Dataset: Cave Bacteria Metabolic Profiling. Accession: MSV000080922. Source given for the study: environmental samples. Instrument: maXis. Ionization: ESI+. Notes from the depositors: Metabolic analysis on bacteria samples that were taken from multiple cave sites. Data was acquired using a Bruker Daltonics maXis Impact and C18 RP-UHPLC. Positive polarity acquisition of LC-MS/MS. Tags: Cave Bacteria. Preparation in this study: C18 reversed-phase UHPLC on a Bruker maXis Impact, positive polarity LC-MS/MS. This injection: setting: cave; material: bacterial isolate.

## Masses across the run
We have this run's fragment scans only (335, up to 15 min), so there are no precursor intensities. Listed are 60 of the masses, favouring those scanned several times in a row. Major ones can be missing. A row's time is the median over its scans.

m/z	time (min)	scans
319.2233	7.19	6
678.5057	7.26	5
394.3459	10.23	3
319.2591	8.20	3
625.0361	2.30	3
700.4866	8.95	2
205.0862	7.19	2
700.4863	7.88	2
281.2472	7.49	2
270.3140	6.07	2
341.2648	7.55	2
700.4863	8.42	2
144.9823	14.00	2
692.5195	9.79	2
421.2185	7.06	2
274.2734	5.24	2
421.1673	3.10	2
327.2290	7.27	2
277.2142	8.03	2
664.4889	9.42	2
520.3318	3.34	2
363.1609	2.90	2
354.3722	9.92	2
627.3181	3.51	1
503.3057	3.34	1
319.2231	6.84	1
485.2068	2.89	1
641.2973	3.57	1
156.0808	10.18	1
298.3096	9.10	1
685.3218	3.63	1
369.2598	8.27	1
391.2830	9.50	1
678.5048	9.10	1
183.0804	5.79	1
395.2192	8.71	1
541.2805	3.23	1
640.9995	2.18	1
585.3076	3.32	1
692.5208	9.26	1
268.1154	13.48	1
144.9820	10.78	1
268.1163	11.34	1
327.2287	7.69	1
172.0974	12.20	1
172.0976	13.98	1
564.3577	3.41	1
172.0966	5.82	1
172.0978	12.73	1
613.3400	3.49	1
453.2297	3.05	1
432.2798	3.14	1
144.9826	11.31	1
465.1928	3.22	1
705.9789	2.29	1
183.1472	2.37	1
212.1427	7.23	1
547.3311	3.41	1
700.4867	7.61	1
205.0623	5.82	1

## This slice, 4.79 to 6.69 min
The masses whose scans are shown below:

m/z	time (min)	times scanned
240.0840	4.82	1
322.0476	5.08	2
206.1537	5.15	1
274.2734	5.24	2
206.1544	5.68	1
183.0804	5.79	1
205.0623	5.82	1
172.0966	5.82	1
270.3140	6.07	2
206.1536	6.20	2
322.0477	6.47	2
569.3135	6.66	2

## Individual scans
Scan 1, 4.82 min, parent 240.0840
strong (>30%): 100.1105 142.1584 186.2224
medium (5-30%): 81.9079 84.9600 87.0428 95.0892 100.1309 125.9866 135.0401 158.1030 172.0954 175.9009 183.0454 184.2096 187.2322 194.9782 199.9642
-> Fragments with one fitting formula: 100.1105 C6H14N+, 87.0428 C4H7O2+.

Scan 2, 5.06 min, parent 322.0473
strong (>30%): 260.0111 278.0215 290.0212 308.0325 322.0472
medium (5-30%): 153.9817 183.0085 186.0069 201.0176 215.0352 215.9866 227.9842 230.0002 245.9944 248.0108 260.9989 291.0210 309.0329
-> Tentative formulas, best first: C13H12N3O5S+, score 0.08. Losses from the precursor: CH4O to 290.0212.

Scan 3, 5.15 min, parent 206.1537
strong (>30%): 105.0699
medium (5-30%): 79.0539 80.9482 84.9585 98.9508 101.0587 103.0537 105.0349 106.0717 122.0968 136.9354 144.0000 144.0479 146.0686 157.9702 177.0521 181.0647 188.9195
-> Best ion formula, uncertain: C13H20NO+. (p = 0.88). Class: Benzene and substituted derivatives.
Assigned peaks:
- m/z 79.0539 C6H7+
- m/z 103.0537 C8H7+
- m/z 105.0349 C7H5O+
- m/z 105.0699 C8H9+
- m/z 122.0968 C8H12N+

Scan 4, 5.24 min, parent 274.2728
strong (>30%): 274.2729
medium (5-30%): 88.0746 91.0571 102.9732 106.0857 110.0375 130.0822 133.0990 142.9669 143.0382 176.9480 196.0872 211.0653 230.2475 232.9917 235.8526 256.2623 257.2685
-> Best ion formula, uncertain: C16H36NO2+.

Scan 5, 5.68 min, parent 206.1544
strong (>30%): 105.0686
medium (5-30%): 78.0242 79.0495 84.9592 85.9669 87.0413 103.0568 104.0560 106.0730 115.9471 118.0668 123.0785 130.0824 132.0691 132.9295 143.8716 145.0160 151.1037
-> Best ion formula, uncertain: C13H20NO+. (p = 0.57).
Assigned peaks:
- m/z 105.0686 C8H9+
- m/z 118.0668 C8H8N+

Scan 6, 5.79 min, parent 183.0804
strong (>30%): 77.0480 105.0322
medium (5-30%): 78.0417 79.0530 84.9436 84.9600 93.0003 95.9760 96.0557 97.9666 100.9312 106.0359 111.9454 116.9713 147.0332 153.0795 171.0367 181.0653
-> Tentatively Benzophenone, O=C(c1ccccc1)c1ccccc1 (C13H10O, [M+H]+). Some main peaks are unassigned, so the spectrum may be mixed.

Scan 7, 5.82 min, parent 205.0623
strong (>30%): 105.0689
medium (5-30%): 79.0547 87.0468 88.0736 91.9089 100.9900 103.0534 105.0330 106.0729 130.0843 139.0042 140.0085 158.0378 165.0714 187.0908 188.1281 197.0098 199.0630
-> Appears at about the same time as scan 6, and together they fit one molecule, C13H10O, as [M+H]+ there and [M+Na]+ here. So this ion is probably C13H10NaO+.

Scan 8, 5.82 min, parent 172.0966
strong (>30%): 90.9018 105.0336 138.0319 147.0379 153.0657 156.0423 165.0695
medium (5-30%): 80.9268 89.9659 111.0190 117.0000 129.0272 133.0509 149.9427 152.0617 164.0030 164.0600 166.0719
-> Best ion formula, uncertain: C8H14NO3+. Some main peaks are unassigned, so the spectrum may be mixed.

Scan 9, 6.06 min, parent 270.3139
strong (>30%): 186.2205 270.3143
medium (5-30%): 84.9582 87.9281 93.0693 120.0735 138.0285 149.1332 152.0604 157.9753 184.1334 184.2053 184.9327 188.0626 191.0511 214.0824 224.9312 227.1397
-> Best ion formula, uncertain: C18H40N+.

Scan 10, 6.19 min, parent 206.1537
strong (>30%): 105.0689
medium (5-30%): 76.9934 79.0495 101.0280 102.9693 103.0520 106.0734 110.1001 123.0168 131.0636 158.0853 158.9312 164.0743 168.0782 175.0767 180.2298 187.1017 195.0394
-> Best ion formula, uncertain: C13H20NO+. (p = 0.70).
Assigned peaks:
- m/z 105.0689 C8H9+

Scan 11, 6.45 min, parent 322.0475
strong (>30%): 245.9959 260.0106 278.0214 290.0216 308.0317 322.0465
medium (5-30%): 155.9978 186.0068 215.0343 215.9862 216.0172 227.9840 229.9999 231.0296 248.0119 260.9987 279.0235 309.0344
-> Tentative formulas, best first: C13H12N3O5S+, score 0.12. Losses from the precursor: CH4O to 290.0216.

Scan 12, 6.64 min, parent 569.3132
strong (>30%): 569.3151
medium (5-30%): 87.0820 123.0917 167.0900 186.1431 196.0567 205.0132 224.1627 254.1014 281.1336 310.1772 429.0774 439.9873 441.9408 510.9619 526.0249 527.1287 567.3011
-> Best ion formula, uncertain: C26H50O11P+. A better scan would help confirm this.

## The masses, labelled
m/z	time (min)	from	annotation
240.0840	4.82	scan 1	unknown
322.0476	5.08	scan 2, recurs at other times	unknown (perhaps background, or a peak's tail)
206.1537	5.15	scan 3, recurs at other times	tentatively C13H20NO+ (perhaps background, or a peak's tail)
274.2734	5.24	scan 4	tentatively C16H36NO2+
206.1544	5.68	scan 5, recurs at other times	tentatively C13H20NO+ (perhaps background, or a peak's tail)
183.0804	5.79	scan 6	tentatively Benzophenone, C13H10O [M+H]+ (the spectrum may be mixed), usually a lab contaminant
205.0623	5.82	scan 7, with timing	probably [M+Na]+ of the molecule that gives 183.0804 (tentatively Benzophenone), usually a lab contaminant
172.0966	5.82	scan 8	tentatively C8H14NO3+ (the spectrum may be mixed)
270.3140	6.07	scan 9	tentatively C18H40N+
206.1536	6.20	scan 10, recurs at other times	tentatively C13H20NO+ (perhaps background, or a peak's tail)
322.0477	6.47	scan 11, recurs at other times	unknown (perhaps background, or a peak's tail)
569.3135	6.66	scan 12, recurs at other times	tentatively C26H50O11P+ (perhaps background, or a peak's tail)

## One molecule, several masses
- At 5.79 min, 2 masses probably come from one molecule, tentatively Benzophenone (C13H10O), usually a lab contaminant: 183.0804 [M+H]+ and 205.0623 [M+Na]+.